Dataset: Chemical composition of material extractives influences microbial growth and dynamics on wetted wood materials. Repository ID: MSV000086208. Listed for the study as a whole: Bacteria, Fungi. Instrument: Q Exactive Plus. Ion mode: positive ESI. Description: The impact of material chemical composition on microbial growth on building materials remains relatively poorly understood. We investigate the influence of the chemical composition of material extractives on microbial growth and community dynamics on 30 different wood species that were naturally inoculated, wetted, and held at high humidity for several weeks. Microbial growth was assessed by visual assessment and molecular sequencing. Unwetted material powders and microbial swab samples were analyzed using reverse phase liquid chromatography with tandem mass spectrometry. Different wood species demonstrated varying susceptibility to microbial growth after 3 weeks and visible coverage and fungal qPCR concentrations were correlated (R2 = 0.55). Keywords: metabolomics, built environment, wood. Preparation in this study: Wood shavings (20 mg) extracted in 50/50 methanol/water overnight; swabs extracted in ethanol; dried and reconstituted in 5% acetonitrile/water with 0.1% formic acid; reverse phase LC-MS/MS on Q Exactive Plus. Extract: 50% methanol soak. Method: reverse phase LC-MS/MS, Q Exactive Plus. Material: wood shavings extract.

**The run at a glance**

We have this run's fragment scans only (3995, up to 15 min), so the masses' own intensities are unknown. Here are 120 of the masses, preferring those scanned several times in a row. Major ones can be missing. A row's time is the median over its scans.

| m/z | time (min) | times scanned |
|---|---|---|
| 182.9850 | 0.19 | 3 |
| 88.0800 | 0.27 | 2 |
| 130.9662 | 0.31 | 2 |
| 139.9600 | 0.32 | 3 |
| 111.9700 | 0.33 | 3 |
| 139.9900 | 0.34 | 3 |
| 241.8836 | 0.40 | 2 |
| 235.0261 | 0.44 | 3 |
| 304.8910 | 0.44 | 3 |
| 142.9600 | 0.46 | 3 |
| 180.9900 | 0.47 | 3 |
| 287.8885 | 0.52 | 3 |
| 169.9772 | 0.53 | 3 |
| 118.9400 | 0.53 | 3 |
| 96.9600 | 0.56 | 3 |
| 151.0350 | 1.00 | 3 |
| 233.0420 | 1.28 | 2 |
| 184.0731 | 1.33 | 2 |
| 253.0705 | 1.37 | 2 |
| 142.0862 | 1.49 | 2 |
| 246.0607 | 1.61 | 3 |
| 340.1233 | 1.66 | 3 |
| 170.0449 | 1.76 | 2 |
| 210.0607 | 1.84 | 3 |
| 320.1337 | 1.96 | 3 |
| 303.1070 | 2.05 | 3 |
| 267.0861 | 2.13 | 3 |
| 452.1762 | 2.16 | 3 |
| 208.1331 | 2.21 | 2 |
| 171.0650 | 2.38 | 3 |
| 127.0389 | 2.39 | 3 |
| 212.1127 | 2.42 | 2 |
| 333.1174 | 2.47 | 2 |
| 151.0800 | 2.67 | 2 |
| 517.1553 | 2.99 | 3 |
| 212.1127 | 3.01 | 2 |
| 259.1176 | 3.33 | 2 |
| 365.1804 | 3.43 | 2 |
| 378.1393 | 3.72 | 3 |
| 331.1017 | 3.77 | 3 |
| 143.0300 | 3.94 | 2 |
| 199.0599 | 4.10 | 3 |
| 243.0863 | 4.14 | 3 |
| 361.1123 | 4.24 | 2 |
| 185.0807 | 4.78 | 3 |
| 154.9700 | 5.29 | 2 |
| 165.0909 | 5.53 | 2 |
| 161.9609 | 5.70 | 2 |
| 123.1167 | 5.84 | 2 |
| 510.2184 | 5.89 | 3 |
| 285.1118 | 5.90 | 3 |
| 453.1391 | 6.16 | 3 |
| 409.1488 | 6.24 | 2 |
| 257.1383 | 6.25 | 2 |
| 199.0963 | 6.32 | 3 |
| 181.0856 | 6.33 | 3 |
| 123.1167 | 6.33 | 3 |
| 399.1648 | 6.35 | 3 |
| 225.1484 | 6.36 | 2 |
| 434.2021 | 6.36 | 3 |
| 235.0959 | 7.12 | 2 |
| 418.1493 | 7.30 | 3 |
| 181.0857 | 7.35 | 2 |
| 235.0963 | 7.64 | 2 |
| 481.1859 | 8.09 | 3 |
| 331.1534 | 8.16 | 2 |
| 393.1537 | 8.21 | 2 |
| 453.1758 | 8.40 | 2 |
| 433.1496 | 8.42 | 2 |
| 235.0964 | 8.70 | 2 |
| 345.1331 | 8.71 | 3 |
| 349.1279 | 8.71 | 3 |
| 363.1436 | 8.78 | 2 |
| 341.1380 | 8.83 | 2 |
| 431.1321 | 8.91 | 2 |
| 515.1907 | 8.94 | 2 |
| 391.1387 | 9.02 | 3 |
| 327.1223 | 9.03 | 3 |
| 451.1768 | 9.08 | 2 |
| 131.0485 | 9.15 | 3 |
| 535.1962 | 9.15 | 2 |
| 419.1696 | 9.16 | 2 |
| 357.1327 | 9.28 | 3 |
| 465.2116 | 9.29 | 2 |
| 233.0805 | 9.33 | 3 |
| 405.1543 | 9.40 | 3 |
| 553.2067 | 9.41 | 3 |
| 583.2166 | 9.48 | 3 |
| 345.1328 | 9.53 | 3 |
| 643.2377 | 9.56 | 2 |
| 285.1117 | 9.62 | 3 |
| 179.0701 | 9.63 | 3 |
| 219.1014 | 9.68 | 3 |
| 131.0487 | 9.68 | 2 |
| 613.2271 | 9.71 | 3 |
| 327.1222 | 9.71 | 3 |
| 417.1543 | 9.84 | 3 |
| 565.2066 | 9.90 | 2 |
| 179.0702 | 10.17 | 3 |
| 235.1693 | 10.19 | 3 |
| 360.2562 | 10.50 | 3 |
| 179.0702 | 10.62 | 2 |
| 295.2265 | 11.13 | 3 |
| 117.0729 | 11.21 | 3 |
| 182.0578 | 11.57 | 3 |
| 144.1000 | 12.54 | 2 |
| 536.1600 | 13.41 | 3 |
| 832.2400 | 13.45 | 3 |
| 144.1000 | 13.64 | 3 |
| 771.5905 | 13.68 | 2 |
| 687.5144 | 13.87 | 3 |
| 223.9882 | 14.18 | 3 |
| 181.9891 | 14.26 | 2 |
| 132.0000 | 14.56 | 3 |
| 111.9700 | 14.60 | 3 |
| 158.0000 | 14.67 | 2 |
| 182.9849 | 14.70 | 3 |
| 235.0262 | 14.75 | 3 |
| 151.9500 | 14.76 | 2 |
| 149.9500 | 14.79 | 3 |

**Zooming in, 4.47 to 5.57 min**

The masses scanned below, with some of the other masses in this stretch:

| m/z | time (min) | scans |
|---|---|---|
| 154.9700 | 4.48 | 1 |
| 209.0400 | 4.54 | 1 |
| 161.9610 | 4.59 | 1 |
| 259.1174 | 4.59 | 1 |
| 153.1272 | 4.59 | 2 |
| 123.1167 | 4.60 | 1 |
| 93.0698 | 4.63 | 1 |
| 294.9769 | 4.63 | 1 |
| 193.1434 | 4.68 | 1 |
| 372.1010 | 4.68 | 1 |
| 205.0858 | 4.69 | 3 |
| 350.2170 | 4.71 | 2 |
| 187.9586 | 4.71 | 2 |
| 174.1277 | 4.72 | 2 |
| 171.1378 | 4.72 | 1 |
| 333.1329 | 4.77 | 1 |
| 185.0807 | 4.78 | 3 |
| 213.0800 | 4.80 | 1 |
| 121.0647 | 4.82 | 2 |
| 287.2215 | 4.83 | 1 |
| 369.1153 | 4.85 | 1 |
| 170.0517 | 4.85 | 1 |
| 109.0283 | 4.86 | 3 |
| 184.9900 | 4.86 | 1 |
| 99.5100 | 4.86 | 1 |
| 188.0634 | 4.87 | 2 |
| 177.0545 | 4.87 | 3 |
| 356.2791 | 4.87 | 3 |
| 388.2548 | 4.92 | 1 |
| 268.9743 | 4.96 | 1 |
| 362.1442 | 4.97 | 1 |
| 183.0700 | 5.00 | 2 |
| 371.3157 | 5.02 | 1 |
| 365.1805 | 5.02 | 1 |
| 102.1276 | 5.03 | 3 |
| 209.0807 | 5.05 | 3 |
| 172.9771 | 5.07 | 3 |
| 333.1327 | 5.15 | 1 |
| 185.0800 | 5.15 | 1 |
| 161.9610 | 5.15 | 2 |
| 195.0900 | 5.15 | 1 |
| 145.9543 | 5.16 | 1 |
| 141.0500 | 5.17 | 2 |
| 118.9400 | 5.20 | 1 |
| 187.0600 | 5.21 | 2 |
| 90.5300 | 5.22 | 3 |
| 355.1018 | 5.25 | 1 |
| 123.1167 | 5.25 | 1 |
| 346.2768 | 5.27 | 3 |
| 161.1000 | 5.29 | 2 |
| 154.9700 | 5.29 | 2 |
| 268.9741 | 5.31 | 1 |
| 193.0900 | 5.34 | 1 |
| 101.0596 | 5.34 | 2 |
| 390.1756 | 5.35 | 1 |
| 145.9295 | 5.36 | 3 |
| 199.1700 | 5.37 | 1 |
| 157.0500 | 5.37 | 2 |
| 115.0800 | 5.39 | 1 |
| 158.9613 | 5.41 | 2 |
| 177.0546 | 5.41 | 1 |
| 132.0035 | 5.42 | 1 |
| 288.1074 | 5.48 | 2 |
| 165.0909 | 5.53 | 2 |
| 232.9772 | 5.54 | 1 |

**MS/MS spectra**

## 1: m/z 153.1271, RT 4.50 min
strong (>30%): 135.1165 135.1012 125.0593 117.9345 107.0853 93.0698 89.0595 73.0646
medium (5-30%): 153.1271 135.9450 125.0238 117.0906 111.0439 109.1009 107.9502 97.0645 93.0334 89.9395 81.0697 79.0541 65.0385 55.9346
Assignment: Ion C10H17O+, likely [M+H]+ of C10H16O; structure open.

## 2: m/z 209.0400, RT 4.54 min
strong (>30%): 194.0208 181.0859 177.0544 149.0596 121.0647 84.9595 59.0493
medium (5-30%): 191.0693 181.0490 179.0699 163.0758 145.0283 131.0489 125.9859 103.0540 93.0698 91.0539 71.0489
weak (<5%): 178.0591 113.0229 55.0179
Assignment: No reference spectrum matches. No formula scored well.

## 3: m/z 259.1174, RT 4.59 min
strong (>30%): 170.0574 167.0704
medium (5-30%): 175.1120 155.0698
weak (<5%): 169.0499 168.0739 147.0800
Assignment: Ion C12H19O6+, likely [M+H]+ of C12H18O6; structure open. Confidence 0.98. Likely class: Benzene and substituted derivatives.

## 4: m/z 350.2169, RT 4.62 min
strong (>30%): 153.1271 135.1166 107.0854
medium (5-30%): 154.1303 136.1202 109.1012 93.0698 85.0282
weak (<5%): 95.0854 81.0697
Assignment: Fragments: 153.1271 C10H17O+, 135.1166 C10H15+, 109.1012 C8H13+, 107.0854 C8H11+, 93.0698 C7H9+, 85.0282 C4H5O2+. Ion C16H32NO7+, likely [M+NH4]+ of C16H28O7; structure open. Confidence 0.97.

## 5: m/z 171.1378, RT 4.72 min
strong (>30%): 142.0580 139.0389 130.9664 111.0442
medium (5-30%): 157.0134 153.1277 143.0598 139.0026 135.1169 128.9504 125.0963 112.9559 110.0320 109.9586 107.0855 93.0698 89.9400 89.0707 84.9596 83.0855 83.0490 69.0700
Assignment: Peaks explained: 107.0855 C8H11+, 69.0700 C5H9+. Ion C10H19O2+, likely [M+H]+ of C10H18O2; structure open. Much of the strong signal is not assigned to this ion.

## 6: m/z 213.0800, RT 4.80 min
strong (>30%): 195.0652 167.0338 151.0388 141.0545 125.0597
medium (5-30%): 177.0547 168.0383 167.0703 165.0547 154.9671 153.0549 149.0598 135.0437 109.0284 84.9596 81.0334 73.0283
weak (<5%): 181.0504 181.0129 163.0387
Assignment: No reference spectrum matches. No formula scored well.

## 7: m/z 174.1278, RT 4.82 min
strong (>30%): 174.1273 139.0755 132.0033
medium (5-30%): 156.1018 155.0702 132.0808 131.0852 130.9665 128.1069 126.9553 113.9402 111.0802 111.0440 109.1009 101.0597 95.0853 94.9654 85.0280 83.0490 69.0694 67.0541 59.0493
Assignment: Best ion formula, uncertain: C12H16N+. Much of the strong signal is not assigned to this ion.

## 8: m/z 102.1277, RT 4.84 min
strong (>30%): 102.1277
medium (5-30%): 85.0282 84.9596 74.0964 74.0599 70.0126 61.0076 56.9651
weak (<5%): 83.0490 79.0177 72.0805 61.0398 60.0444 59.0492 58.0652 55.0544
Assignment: Assigned product ions: 74.0964 C4H12N+, 72.0805 C4H10N+, 58.0652 C3H8N+, 55.0544 C4H7+. Composition C6H16N+; not identified further.

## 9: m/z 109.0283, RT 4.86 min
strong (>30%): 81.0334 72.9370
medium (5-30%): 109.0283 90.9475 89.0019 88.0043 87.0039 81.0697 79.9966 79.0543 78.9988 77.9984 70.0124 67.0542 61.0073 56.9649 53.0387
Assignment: Assigned product ions: 81.0334 C5H5O+, 53.0387 C4H5+. Composition C6H5O2+; not identified further.

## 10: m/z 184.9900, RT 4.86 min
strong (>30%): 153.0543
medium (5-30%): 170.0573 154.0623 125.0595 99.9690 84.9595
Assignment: Reads as inorganic or metal-containing ion. This scan alone may not settle the call. Confidence 0.78.

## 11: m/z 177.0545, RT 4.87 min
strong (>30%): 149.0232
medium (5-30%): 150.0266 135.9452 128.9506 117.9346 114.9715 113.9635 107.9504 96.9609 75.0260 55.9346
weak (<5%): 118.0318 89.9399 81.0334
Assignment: Assigned ions: 149.0232 C8H5O3+, 81.0334 C5H5O+. Best ion formula, uncertain: C10H9O3+. Possibly formed in the source. Confidence 0.78.

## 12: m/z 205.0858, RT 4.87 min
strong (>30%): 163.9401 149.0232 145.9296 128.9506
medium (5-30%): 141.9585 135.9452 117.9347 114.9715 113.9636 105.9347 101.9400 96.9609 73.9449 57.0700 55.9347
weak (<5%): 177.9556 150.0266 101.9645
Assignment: Best ion formula, uncertain: C12H13O3+. Possibly formed in the source. Much of the strong signal is not assigned to this ion.

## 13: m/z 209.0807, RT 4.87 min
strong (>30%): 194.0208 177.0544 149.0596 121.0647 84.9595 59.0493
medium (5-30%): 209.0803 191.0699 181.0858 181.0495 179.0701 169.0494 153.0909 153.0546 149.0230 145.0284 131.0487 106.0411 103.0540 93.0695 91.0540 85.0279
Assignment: Composition C11H13O4+; not identified further. This scan alone may not settle the call. Confidence 0.98.

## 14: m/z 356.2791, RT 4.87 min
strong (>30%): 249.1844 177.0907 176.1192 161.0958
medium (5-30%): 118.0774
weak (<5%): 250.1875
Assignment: Fragment formulas: 177.0907 C11H13O2+, 161.0958 C11H13O+. Tentatively 1,4-bis(2-tert-butylperoxypropan-2-yl)benzene, CC(C)(C)OOC(C)(C)c1ccc(C(C)(C)OOC(C)(C)C)cc1 (C20H34O4, [M+NH4]+). Confidence 0.57.
Ranked candidates for C20H34O4 [M+NH4]+:
- 1,4-bis(2-tert-butylperoxypropan-2-yl)benzene, CC(C)(C)OOC(C)(C)c1ccc(C(C)(C)OOC(C)(C)C)cc1 (0.57)
- something else (0.43)

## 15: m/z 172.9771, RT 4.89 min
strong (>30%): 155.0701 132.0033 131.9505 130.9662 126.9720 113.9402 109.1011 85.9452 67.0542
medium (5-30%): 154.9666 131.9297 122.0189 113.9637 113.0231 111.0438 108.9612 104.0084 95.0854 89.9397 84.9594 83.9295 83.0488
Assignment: Likely iron adduct ion: FeC4H7NO3+. Confidence 0.96.

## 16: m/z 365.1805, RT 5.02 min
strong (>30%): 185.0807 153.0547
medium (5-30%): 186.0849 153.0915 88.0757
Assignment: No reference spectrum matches. No formula scored well. Small ions: 153.0915 C9H13O2+, 153.0547 C8H9O3+, 88.0757 C4H10NO+.

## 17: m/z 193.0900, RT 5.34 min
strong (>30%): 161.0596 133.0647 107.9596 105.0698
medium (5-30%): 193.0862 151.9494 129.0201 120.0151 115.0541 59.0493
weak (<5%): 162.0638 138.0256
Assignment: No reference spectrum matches. No formula scored well. Small ions: 59.0493 C3H7O+.

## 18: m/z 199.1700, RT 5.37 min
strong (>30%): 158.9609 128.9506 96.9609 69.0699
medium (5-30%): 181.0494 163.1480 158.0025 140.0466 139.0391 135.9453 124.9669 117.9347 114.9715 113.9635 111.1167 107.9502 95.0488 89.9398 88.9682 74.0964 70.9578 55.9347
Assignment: Ion C12H23O2+, likely [M+H]+ of C12H22O2; structure open. Much of the strong signal is not assigned to this ion.

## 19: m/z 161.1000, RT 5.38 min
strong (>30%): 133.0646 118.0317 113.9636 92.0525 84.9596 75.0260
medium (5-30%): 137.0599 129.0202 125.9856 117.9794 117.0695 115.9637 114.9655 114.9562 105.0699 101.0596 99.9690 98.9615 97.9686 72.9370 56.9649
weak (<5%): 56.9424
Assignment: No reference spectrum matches. No formula scored well.

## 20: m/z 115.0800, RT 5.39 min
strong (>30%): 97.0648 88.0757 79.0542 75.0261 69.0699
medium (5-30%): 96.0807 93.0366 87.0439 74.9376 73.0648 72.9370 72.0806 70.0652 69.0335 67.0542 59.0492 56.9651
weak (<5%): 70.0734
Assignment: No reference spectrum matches. No formula scored well.

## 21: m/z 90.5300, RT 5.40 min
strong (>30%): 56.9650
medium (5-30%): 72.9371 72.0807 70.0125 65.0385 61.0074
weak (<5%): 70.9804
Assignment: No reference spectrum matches. No formula scored well.

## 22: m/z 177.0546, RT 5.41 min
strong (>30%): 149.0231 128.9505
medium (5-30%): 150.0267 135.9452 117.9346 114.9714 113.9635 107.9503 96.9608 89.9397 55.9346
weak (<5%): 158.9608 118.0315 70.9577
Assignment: Likely Monoethyl phthalate, CCOC(=O)c1ccccc1C(=O)O or a close isomer (C10H10O4, [M+H-H2O]+). Confidence 0.78.
Ranked candidates for C10H10O4 [M+H-H2O]+:
- Monoethyl phthalate, CCOC(=O)c1ccccc1C(=O)O (0.26)
- something else (0.74)

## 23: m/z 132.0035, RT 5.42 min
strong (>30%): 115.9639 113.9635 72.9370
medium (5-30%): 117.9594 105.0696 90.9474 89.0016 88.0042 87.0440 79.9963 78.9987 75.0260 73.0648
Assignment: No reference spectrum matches. No formula scored well.

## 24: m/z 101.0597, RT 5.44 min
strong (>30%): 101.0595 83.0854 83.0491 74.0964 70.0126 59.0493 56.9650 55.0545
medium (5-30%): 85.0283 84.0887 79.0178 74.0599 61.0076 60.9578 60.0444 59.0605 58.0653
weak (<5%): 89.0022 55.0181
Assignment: Ion C5H9O2+, likely [M+H]+ of C5H8O2; structure open.

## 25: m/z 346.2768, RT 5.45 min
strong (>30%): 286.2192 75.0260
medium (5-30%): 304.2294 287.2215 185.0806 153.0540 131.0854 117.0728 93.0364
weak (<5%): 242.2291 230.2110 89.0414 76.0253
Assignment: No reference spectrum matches. Ranked ion formulas (unconfirmed): C19H40NO2S+ 0.17. Mass differences fit C3H6 to 304.2294. Small ions: 131.0854 C10H11+.

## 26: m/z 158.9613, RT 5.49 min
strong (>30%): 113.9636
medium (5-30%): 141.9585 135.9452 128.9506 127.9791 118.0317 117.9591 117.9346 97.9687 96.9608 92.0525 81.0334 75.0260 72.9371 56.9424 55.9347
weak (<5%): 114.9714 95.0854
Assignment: Reads as salt cluster ion. Confidence 0.80.

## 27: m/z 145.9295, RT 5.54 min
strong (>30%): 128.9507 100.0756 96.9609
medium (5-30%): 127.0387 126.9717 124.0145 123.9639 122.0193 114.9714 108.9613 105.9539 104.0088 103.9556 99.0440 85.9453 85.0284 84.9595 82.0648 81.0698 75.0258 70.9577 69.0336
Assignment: Likely iron adduct ion: FeC2H2O4+. Confidence 0.97.

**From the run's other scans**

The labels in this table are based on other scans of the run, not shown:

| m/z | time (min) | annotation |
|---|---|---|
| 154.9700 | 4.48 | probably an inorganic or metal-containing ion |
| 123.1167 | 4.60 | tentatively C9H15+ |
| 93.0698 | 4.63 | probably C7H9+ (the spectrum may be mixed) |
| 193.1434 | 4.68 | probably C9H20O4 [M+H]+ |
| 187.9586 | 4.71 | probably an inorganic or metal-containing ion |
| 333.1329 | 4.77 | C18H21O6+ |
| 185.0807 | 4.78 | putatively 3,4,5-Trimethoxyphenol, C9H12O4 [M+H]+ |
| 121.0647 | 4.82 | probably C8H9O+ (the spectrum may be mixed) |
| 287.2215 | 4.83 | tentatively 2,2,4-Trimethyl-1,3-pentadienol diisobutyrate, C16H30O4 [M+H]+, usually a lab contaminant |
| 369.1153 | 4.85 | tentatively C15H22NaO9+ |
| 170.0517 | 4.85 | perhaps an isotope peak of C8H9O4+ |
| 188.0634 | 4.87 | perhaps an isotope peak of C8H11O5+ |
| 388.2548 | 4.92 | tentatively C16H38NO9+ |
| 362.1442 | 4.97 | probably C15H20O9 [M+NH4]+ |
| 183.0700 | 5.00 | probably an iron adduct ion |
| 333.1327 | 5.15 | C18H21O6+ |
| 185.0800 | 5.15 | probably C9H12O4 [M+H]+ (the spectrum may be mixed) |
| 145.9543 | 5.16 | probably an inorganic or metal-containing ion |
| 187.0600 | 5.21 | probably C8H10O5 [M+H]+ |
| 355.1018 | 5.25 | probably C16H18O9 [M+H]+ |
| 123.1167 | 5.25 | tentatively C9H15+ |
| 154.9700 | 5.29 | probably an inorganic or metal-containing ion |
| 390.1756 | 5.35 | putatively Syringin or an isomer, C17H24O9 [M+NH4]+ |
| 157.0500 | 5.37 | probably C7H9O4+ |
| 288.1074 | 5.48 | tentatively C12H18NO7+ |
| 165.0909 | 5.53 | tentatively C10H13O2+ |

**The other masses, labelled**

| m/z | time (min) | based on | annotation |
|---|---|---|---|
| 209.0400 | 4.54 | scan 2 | unknown |
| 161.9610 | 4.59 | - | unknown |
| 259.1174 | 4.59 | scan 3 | probably C12H18O6 [M+H]+ |
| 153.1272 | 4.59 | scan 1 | probably C10H16O [M+H]+ |
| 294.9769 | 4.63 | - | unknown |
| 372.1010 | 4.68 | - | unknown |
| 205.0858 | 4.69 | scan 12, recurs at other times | tentatively C12H13O3+ (the spectrum may be mixed) (perhaps background, or a peak's tail) |
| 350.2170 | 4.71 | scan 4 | probably C16H28O7 [M+NH4]+ |
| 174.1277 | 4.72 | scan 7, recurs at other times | tentatively C12H16N+ (the spectrum may be mixed) (perhaps background, or a peak's tail) |
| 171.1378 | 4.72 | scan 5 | probably C10H18O2 [M+H]+ (the spectrum may be mixed) |
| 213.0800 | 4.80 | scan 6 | unknown |
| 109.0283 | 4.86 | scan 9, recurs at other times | probably C6H5O2+ (perhaps background, or a peak's tail) |
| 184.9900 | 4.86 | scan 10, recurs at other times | probably an inorganic or metal-containing ion (perhaps background, or a peak's tail) |
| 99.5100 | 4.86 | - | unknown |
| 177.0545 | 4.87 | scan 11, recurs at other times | tentatively C10H9O3+ (perhaps background, or a peak's tail) |
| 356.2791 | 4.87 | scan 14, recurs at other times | tentatively 1,4-bis(2-tert-butylperoxypropan-2-yl)benzene, C20H34O4 [M+NH4]+, usually a lab contaminant (perhaps background, or a peak's tail) |
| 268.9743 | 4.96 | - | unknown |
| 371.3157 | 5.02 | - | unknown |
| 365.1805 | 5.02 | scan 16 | unknown |
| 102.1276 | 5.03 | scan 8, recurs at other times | probably C6H16N+ (perhaps background, or a peak's tail) |
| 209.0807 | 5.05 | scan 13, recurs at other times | probably C11H13O4+ (perhaps background, or a peak's tail) |
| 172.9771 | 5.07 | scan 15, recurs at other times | probably an iron adduct ion (perhaps background, or a peak's tail) |
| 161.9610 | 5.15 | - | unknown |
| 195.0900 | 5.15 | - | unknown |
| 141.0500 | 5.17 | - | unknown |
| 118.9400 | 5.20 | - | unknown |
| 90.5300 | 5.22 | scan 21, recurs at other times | unknown (perhaps background, or a peak's tail) |
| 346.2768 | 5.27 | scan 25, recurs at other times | unknown (perhaps background, or a peak's tail) |
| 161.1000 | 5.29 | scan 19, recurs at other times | unknown (perhaps background, or a peak's tail) |
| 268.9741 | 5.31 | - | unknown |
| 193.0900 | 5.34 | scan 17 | unknown |
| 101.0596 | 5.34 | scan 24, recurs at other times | probably C5H8O2 [M+H]+ (perhaps background, or a peak's tail) |
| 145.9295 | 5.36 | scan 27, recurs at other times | probably an iron adduct ion (perhaps background, or a peak's tail) |
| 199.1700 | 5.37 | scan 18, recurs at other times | probably C12H22O2 [M+H]+ (the spectrum may be mixed) (perhaps background, or a peak's tail) |
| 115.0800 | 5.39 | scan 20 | unknown |
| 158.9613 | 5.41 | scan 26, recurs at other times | probably a salt cluster ion (perhaps background, or a peak's tail) |
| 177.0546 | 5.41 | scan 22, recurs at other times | likely Monoethyl phthalate or an isomer, C10H10O4 [M+H-H2O]+, usually a lab contaminant (perhaps background, or a peak's tail) |
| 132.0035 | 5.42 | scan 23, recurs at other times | unknown (perhaps background, or a peak's tail) |
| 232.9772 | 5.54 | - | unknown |